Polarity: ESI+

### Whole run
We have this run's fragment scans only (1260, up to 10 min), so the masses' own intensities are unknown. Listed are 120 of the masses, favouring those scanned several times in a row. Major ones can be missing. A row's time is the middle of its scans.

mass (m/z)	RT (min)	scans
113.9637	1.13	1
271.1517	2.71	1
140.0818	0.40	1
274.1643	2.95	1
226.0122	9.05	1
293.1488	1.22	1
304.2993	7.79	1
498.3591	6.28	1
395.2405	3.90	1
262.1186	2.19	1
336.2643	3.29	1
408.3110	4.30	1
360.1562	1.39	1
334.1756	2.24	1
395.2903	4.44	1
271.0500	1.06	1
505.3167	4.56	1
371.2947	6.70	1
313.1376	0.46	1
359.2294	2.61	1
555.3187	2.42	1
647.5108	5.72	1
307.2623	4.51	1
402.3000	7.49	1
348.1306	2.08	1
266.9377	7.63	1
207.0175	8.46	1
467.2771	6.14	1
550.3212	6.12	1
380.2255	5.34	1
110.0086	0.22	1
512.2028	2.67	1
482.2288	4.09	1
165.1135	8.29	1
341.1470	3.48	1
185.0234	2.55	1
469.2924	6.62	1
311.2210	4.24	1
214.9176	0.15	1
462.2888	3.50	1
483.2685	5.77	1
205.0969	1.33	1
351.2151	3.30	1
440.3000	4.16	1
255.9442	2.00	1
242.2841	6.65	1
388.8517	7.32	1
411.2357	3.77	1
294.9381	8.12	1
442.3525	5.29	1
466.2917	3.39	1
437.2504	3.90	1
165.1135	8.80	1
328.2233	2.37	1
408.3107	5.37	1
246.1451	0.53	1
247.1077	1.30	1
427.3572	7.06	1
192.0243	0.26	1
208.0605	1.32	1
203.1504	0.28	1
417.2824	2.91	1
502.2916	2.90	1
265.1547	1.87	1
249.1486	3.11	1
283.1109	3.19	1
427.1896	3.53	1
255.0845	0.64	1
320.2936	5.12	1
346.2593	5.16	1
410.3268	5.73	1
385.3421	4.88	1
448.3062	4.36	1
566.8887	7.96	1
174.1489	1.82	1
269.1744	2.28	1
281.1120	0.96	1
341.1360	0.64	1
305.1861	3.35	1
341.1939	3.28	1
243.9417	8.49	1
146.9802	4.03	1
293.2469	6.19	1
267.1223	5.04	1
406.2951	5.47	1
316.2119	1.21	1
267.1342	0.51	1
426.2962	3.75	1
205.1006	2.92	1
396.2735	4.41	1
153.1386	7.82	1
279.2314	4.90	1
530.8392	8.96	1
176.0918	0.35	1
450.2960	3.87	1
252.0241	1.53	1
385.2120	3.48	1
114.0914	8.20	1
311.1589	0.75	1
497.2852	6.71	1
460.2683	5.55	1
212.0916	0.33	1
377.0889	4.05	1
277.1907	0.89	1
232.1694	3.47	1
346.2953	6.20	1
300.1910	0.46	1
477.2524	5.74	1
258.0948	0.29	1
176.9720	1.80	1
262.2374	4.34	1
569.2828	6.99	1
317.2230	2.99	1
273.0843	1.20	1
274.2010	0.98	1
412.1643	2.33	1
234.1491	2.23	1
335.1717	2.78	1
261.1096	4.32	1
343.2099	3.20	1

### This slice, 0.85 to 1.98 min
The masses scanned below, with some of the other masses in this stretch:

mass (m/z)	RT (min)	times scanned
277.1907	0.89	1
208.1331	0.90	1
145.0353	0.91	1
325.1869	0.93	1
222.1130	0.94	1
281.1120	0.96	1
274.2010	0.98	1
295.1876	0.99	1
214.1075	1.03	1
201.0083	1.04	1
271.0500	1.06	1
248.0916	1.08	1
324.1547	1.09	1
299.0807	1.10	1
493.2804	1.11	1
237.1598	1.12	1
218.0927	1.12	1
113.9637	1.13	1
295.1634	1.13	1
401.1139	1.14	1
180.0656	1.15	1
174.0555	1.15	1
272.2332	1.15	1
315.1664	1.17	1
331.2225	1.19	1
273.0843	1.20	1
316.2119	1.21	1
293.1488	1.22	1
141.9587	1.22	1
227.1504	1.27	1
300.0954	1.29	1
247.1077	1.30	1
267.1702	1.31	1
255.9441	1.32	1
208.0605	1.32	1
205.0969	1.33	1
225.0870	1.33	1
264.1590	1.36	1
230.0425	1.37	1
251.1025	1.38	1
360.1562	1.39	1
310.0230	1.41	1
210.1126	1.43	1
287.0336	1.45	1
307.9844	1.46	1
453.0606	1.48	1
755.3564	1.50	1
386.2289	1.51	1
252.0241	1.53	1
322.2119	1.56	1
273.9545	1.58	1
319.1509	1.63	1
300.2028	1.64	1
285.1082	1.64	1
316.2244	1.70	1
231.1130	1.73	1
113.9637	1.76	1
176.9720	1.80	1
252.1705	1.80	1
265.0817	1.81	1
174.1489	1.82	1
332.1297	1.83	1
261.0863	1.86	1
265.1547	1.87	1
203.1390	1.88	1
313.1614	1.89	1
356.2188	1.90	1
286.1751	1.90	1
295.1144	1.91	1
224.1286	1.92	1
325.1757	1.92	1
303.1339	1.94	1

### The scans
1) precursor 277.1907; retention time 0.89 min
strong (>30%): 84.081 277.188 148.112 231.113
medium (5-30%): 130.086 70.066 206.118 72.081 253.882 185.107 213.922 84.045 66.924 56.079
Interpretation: Fragments with one fitting formula: 148.112 C10H14N+, 84.081 C5H10N+, 84.045 C4H6NO+, 72.081 C4H10N+, 70.066 C4H8N+.

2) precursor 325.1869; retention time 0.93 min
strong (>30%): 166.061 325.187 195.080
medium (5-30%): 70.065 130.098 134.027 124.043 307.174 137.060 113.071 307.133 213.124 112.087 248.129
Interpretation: Ion formula probably C15H25N4O4+. Another ion of the same compound would help confirm this. Estimated probability 0.81.
Peaks: 325.187 = C15H25N4O4+ (precursor); 248.129 = C14H18NO3+ (CH7N3O lost); 213.124 = C10H17N2O3+ (C5H8N2O lost); 166.061 = C7H8N3O2+ (C8H17NO2 lost); 137.060 = C8H9O2+ (C7H16N4O2 lost); 130.098 = C5H12N3O+ (C10H13NO3 lost); 113.071 = C5H9N2O+; 112.087 = C5H10N3+; 70.065 = C4H8N+

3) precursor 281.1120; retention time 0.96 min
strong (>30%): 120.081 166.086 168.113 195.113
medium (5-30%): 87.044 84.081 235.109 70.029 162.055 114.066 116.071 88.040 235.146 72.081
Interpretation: Likely Asp-Phe, NC(CC(=O)O)C(=O)NC(Cc1ccccc1)C(=O)O or a close isomer (C13H16N2O5, [M+H]+). Estimated probability 0.81.
Peaks: 235.109 = C12H15N2O3+ (CH2O2 lost); 195.113 = C10H15N2O2+ (C3H2O3 lost); 166.086 = C9H12NO2+ (C4H5NO3 lost); 162.055 = C9H8NO2+ (C4H9NO3 lost); 120.081 = C8H10N+ (C5H7NO5 lost); 116.071 = C5H10NO2+ (C8H7NO3 lost); 88.040 = C3H6NO2+ (C10H11NO3 lost); 87.044 = C4H7O2+ (C9H10N2O3 lost); 84.081 = C5H10N+ (C8H7NO5 lost); 72.081 = C4H10N+; 70.029 = C3H4NO+

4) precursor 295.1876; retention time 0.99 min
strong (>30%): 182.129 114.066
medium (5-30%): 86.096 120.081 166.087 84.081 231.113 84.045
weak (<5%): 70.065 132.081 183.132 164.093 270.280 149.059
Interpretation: Ranked ion formulas (unconfirmed): C13H23N6O2+ 0.24. Fragments with one fitting formula: 120.081 C8H10N+, 114.066 C4H8N3O+, 86.096 C5H12N+, 84.081 C5H10N+, 84.045 C4H6NO+.

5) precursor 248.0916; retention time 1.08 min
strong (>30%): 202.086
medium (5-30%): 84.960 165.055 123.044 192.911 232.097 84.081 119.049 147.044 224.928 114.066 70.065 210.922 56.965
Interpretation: Likely formula C13H13NO4 ([M+H]+, ion C13H14NO4+). Estimated probability 0.89.
Structure candidates for C13H13NO4 [M+H]+, most likely first: 2-(but-2-ynoylamino)-3-(4-hydroxyphenyl)propanoic acid, CC#CC(=O)NC(Cc1ccc(O)cc1)C(=O)O 38%; other 62%
Peaks: 202.086 = C12H12NO2+ (CH2O2 lost); 165.055 = C9H9O3+ (C4H5NO lost); 147.044 = C9H7O2+ (C4H7NO2 lost); 123.044 = C7H7O2+ (C6H7NO2 lost); 119.049 = C8H7O+ (C5H7NO3 lost); 84.081 = C5H10N+ (C8H4O4 lost); 70.065 = C4H8N+ (C9H6O4 lost)

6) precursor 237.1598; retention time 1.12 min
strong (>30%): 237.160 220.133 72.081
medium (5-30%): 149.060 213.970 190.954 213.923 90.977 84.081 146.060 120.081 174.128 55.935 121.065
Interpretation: Likely formula C13H20N2O2 ([M+H]+, ion C13H21N2O2+). Estimated probability 0.83.
Structure candidates for C13H20N2O2 [M+H]+, most likely first: N-(4-aminobutyl)-3-(2-hydroxyphenyl)propanamide, NCCCCNC(=O)CCc1ccccc1O 15%; N-(4-aminobutyl)-3-(4-hydroxyphenyl)propanimidic acid, NCCCCNC(=O)CCc1ccc(O)cc1 15%; other 70%
Peaks: 237.160 = C13H21N2O2+ (precursor); 220.133 = C13H18NO2+ (NH3 lost); 174.128 = C12H16N+ (CH5NO2 lost); 149.060 = C9H9O2+ (C4H12N2 lost); 121.065 = C8H9O+ (C5H12N2O lost); 120.081 = C8H10N+ (C5H11NO2 lost); 84.081 = C5H10N+ (C8H11NO2 lost); 72.081 = C4H10N+ (C9H11NO2 lost)

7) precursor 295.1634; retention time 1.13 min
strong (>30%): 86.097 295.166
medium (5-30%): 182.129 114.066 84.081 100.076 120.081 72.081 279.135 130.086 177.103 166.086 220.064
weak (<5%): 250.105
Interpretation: Likely formula C15H22N2O4 ([M+H]+, ion C15H23N2O4+). Estimated probability 0.95.
Structure candidates for C15H22N2O4 [M+H]+, most likely first: Ile-Tyr, CCC(C)C(N)C(=O)NC(Cc1ccc(O)cc1)C(=O)O 7%; H-Leu-Tyr-OH, CC(C)CC(N)C(=O)NC(Cc1ccc(O)cc1)C(=O)O 5%; other 88%
Peaks: 295.166 = C15H23N2O4+ (precursor); 279.135 = C14H19N2O4+ (CH4 lost); 177.103 = C10H13N2O+ (C5H10O3 lost); 166.086 = C9H12NO2+ (C6H11NO2 lost); 130.086 = C6H12NO2+ (C9H11NO2 lost); 120.081 = C8H10N+ (C7H13NO4 lost); 100.076 = C5H10NO+ (C10H13NO3 lost); 86.097 = C5H12N+; 84.081 = C5H10N+; 72.081 = C4H10N+

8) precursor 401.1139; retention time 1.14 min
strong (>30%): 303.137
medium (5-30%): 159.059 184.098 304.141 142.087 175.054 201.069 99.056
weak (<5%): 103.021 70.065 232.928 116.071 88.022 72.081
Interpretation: [M+H]+ of C13H25N2O8PS; best candidate, uncertain: S-acetylphosphopantotheine, CC(=O)SCCNC(=O)CCNC(=O)C(O)C(C)(C)COP(=O)(O)O. Estimated probability 0.67.
Structure candidates for C13H25N2O8PS [M+H]+, most likely first: S-acetylphosphopantotheine, CC(=O)SCCNC(=O)CCNC(=O)C(O)C(C)(C)COP(=O)(O)O 67%; other 33%
Peaks: 303.137 = C13H23N2O4S+ (H3PO4 lost); 201.069 = C8H13N2O2S+; 184.098 = C9H14NO3+; 175.054 = C6H11N2O2S+; 159.059 = C6H11N2OS+; 142.087 = C7H12NO2+; 103.021 = C4H7OS+; 99.056 = C4H7N2O+; 70.065 = C4H8N+

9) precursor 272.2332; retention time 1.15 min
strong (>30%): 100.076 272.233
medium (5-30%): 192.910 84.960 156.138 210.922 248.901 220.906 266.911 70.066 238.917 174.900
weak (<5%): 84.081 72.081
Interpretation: Likely formula C14H29N3O2 ([M+H]+, ion C14H30N3O2+). A better scan would help confirm this. Estimated probability 0.85.
Peaks: 272.233 = C14H30N3O2+ (precursor); 156.138 = C9H18NO+ (C5H12N2O lost); 100.076 = C5H10NO+ (C9H20N2O lost); 84.081 = C5H10N+ (C9H20N2O2 lost); 72.081 = C4H10N+; 70.066 = C4H8N+

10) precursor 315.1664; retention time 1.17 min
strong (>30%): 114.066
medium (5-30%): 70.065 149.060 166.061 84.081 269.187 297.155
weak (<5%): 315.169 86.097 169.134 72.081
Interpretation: Likely formula C13H22N4O5 ([M+H]+, ion C13H23N4O5+). A better scan would help confirm this. Estimated probability 0.80.
Peaks: 315.169 = C13H23N4O5+ (precursor); 297.155 = C13H21N4O4+ (H2O lost); 166.061 = C7H8N3O2+ (C6H15NO3 lost); 149.060 = C9H9O2+ (C4H14N4O3 lost); 114.066 = C4H8N3O+; 84.081 = C5H10N+; 70.065 = C4H8N+

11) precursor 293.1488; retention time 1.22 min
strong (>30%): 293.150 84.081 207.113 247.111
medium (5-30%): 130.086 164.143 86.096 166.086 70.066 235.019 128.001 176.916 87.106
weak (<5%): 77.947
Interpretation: Ion formula probably C15H21N2O4+. Another ion of the same compound would help confirm this. Estimated probability 0.51.
Peaks: 293.150 = C15H21N2O4+ (precursor); 207.113 = C11H15N2O2+ (C4H6O2 lost); 166.086 = C9H12NO2+ (C6H9NO2 lost); 164.143 = C11H18N+ (C4H3NO4 lost); 130.086 = C6H12NO2+ (C9H9NO2 lost); 86.096 = C5H12N+; 84.081 = C5H10N+; 70.066 = C4H8N+

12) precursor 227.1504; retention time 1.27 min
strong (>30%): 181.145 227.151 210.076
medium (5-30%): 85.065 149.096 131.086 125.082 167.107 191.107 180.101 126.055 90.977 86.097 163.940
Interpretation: Likely formula C10H18N4O2 ([M+H]+, ion C10H19N4O2+). Estimated probability 0.84.
Peaks: 227.151 = C10H19N4O2+ (precursor); 181.145 = C9H17N4+ (CH2O2 lost); 126.055 = C6H8NO2+ (C4H11N3 lost); 125.082 = C5H9N4+ (C5H10O2 lost); 86.097 = C5H12N+ (C5H7N3O2 lost); 85.065 = C5H9O+ (C5H10N4O lost)

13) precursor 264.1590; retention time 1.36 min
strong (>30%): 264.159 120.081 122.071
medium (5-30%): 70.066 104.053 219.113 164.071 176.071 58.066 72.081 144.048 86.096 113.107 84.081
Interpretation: Ion formula probably C15H22NO3+. Estimated probability 0.50.
Peaks: 264.159 = C15H22NO3+ (precursor); 176.071 = C10H10NO2+ (C5H12O lost); 164.071 = C9H10NO2+ (C6H12O lost); 120.081 = C8H10N+ (C7H12O3 lost); 86.096 = C5H12N+ (C10H10O3 lost); 84.081 = C5H10N+ (C10H12O3 lost); 72.081 = C4H10N+ (C11H12O3 lost); 70.066 = C4H8N+ (C11H14O3 lost); 58.066 = C3H8N+

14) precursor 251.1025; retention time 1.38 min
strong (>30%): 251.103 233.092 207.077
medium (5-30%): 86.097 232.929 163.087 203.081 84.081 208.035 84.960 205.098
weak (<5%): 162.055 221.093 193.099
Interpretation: Ion formula probably C12H15N2O4+. A better scan would help confirm this. Estimated probability 0.76.
Peaks: 251.103 = C12H15N2O4+ (precursor); 233.092 = C12H13N2O3+ (H2O lost); 221.093 = C11H13N2O3+ (CH2O lost); 207.077 = C10H11N2O3+ (C2H4O lost); 205.098 = C11H13N2O2+ (CH2O2 lost); 203.081 = C11H11N2O2+ (CH4O2 lost); 163.087 = C9H11N2O+ (C3H4O3 lost); 162.055 = C9H8NO2+ (C3H7NO2 lost); 84.081 = C5H10N+ (C7H5NO4 lost)

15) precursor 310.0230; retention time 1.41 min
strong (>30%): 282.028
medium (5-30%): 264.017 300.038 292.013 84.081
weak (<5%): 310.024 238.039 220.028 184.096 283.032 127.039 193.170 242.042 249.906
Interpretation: Ranked ion formulas (unconfirmed): C9H12NO9S+ 0.42; C12H9ClN3O5+ 0.12. Mass differences fit CO to 282.028, CH2O2 to 264.017. Fragments with one fitting formula: 84.081 C5H10N+.

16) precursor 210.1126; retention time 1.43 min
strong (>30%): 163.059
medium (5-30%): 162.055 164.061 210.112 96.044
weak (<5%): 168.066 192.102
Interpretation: The ion is C11H16NO3+. A better scan would help confirm this. Some main peaks are unassigned, so the spectrum may be mixed.

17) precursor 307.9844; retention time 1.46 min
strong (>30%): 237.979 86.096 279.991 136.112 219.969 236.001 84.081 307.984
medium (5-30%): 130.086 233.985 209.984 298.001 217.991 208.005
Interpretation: Reads as iron adduct ion (FeC11H10NO6+). A better scan would help confirm this. Estimated probability 0.84.

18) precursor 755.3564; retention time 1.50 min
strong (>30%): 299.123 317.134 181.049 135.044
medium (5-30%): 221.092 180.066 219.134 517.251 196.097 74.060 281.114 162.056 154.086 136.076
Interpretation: Fragments with one fitting formula: 136.076 C8H10NO+, 74.060 C3H8NO+.

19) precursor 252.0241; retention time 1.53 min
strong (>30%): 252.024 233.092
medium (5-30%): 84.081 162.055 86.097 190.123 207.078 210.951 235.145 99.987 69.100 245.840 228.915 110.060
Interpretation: Unknown.

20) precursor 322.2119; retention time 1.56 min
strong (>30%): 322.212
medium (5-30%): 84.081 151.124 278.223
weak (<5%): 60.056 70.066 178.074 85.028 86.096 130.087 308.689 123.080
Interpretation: The ion is C17H28N3O3+. A better scan would help confirm this. Estimated probability 0.92.
Peaks: 322.212 = C17H28N3O3+ (precursor); 278.223 = C16H28N3O+ (CO2 lost); 178.074 = C9H10N2O2+•; 151.124 = C9H15N2+ (C8H13NO3 lost); 130.087 = C6H12NO2+ (C11H16N2O lost); 123.080 = C8H11O+ (C9H17N3O2 lost); 86.096 = C5H12N+; 85.028 = C4H5O2+; 84.081 = C5H10N+; 70.066 = C4H8N+

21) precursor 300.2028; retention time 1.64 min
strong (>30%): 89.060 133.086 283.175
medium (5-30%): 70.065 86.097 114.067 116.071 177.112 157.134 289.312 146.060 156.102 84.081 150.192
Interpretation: The ion is C12H30NO7+. Estimated probability 1.00.
Peaks: 283.175 = C12H27O7+ (NH3 lost); 156.102 = C8H14NO2+; 133.086 = C6H13O3+; 89.060 = C4H9O2+

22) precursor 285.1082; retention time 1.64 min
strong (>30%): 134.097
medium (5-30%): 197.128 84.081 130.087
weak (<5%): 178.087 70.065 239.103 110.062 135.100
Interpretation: Formula C12H16N2O6 ([M+H]+), rings plus double bonds: 6. No structure assigned.
Peaks: 197.128 = C10H17N2O2+ (C2O4 lost); 134.097 = C9H12N+ (C3H5NO6 lost); 130.087 = C6H12NO2+ (C6H5NO4 lost); 84.081 = C5H10N+

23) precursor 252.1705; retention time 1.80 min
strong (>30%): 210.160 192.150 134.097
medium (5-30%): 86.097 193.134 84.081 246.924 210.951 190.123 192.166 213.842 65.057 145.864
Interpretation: Ranked ion formulas (unconfirmed): C13H22N3O2+ 0.87. If right, neutral C13H21N3O2, [M+H]+. Assuming C13H22N3O2+: assigned ions: 210.160 C11H20N3O+, 193.134 C11H17N2O+, 192.150 C11H18N3+, 190.123 C12H16NO+, 134.097 C9H12N+, 86.097 C5H12N+, 84.081 C5H10N+. Mass differences fit C2H2O to 210.160, C2H4O2 to 192.150.

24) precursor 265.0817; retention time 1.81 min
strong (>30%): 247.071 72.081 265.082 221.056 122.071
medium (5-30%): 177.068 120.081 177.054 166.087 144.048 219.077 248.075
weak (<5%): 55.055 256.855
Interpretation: Ion formula probably C12H13N2O5+. Estimated probability 0.64.
Peaks: 265.082 = C12H13N2O5+ (precursor); 247.071 = C12H11N2O4+ (H2O lost); 221.056 = C10H9N2O4+ (C2H4O lost); 219.077 = C11H11N2O3+ (CH2O2 lost); 177.054 = C10H9O3+ (C2H4N2O2 lost); 166.087 = C9H12NO2+ (C3HNO3 lost); 120.081 = C8H10N+ (C4H3NO5 lost)

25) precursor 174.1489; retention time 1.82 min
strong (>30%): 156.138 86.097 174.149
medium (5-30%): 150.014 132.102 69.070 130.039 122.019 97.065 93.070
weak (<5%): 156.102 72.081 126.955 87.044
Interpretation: Likely formula C9H19NO2 ([M+H]+, ion C9H20NO2+). Estimated probability 0.79.
Peaks: 174.149 = C9H20NO2+ (precursor); 156.138 = C9H18NO+ (H2O lost); 132.102 = C6H14NO2+ (C3H6 lost); 97.065 = C6H9O+; 93.070 = C7H9+; 87.044 = C4H7O2+ (C5H13N lost); 86.097 = C5H12N+ (C4H8O2 lost); 72.081 = C4H10N+ (C5H10O2 lost); 69.070 = C5H9+ (C4H11NO2 lost)

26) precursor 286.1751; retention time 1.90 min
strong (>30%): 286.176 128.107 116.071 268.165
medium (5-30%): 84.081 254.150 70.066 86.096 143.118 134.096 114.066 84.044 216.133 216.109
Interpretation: Likely formula C13H23N3O4 ([M+H]+, ion C13H24N3O4+). A better scan would help confirm this. Estimated probability 0.81.
Peaks: 286.176 = C13H24N3O4+ (precursor); 268.165 = C13H22N3O3+ (H2O lost); 254.150 = C12H20N3O3+ (CH4O lost); 143.118 = C7H15N2O+ (C6H9NO3 lost); 134.096 = C9H12N+ (C4H12N2O4 lost); 128.107 = C7H14NO+ (C6H10N2O3 lost); 116.071 = C5H10NO2+ (C8H14N2O2 lost); 114.066 = C4H8N3O+ (C9H16O3 lost); 86.096 = C5H12N+; 84.081 = C5H10N+; 84.044 = C4H6NO+; 70.066 = C4H8N+

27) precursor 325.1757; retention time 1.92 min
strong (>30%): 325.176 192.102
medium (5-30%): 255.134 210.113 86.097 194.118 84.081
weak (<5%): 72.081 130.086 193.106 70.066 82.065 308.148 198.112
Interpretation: Ion formula probably C16H25N2O5+. This spectrum alone may not be enough to confirm it. Estimated probability 0.73.
Peaks: 325.176 = C16H25N2O5+ (precursor); 308.148 = C16H22NO5+ (NH3 lost); 255.134 = C12H19N2O4+ (C4H6O lost); 210.113 = C11H16NO3+ (C5H9NO2 lost); 198.112 = C10H16NO3+ (C6H9NO2 lost); 194.118 = C11H16NO2+ (C5H9NO3 lost); 192.102 = C11H14NO2+ (C5H11NO3 lost); 130.086 = C6H12NO2+ (C10H13NO3 lost); 86.097 = C5H12N+; 84.081 = C5H10N+; 82.065 = C5H8N+; 72.081 = C4H10N+; 70.066 = C4H8N+

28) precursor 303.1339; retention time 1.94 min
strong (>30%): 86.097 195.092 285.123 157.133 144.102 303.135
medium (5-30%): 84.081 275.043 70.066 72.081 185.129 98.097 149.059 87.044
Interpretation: [M+H]+ of C16H18N2O4; best candidate, uncertain: Aspergillspin B, OCC(O)C(O)CC(O)c1nccc2c1[nH]c1ccccc12. Estimated probability 0.59.
Structure candidates for C16H18N2O4 [M+H]+, most likely first: Aspergillspin B, OCC(O)C(O)CC(O)c1nccc2c1[nH]c1ccccc12 59%; other 41%
Peaks: 303.135 = C16H19N2O4+ (precursor); 285.123 = C16H17N2O3+ (H2O lost); 195.092 = C13H11N2+ (C3H8O4 lost); 144.102 = C7H14NO2+ (C9H5NO2 lost); 98.097 = C6H12N+; 87.044 = C4H7O2+; 86.097 = C5H12N+; 84.081 = C5H10N+; 72.081 = C4H10N+; 70.066 = C4H8N+

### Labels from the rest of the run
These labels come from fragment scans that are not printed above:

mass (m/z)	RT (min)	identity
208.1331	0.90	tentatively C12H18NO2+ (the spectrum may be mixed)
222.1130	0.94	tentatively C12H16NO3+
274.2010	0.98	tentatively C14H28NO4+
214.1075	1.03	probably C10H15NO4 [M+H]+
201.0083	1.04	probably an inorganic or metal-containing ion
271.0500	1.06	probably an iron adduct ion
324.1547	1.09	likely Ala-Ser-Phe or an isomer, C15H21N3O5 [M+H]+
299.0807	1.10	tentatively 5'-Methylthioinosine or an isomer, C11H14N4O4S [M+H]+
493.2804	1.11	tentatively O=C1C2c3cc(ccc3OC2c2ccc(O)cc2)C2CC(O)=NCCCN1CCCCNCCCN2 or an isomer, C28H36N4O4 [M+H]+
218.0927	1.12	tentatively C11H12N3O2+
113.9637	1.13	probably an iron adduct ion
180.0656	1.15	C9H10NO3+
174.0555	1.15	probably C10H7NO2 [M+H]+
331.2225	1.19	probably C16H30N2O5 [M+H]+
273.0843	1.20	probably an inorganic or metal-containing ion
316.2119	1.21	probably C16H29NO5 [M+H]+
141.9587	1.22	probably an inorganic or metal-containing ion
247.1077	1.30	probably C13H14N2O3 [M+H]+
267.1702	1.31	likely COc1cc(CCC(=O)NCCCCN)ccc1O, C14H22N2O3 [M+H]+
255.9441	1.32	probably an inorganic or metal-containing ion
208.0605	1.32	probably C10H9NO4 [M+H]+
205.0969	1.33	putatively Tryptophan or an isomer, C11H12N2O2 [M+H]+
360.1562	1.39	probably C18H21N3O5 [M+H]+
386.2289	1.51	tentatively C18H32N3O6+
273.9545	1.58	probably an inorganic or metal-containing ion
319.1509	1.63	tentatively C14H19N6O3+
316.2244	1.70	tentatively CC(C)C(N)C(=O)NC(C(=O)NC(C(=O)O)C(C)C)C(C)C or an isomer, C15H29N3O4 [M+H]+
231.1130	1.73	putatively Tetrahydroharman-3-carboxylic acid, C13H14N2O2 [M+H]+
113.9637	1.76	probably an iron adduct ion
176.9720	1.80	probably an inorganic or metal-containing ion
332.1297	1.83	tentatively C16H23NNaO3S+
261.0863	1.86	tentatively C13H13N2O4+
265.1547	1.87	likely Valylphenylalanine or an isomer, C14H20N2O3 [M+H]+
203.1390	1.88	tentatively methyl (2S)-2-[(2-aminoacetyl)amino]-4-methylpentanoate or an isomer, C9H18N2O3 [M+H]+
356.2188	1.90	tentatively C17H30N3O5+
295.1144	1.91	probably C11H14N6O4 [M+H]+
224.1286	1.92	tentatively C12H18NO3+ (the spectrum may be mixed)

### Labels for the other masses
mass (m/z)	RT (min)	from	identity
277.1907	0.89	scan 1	unassigned
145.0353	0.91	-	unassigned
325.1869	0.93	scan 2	tentatively C15H25N4O4+
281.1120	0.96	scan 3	likely Asp-Phe or an isomer, C13H16N2O5 [M+H]+
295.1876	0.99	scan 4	unassigned
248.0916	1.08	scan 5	probably C13H13NO4 [M+H]+
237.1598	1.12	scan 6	probably C13H20N2O2 [M+H]+
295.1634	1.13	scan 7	probably C15H22N2O4 [M+H]+
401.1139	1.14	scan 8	tentatively S-acetylphosphopantotheine, C13H25N2O8PS [M+H]+
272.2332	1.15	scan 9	probably C14H29N3O2 [M+H]+
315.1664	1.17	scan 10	probably C13H22N4O5 [M+H]+
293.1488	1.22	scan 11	tentatively C15H21N2O4+
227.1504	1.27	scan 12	probably C10H18N4O2 [M+H]+
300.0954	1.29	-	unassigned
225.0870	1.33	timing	probably [M+NH4]+ of the molecule that gives 208.0605 (C10H9NO4)
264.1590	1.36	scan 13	tentatively C15H22NO3+
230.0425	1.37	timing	probably [M+Na]+ of the molecule that gives 208.0605 (C10H9NO4)
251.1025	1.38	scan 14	tentatively C12H15N2O4+
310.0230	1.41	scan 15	unassigned
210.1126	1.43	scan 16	probably C11H16NO3+ (the spectrum may be mixed)
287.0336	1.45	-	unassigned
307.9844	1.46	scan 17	probably an iron adduct ion
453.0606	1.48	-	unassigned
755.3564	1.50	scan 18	unassigned
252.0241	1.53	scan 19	unassigned
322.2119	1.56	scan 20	probably C17H28N3O3+
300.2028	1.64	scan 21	C12H30NO7+
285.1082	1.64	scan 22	probably C12H16N2O6 [M+H]+
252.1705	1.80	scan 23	unassigned
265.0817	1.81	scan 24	tentatively C12H13N2O5+
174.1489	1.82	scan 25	probably C9H19NO2 [M+H]+
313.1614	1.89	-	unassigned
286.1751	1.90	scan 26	probably C13H23N3O4 [M+H]+
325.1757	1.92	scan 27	tentatively C16H25N2O5+
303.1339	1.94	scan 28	tentatively Aspergillspin B, C16H18N2O4 [M+H]+

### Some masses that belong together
- At 1.32 min, 3 masses probably come from one molecule, C10H9NO4: 208.0605 [M+H]+, 230.0425 [M+Na]+ and 225.0870 [M+NH4]+.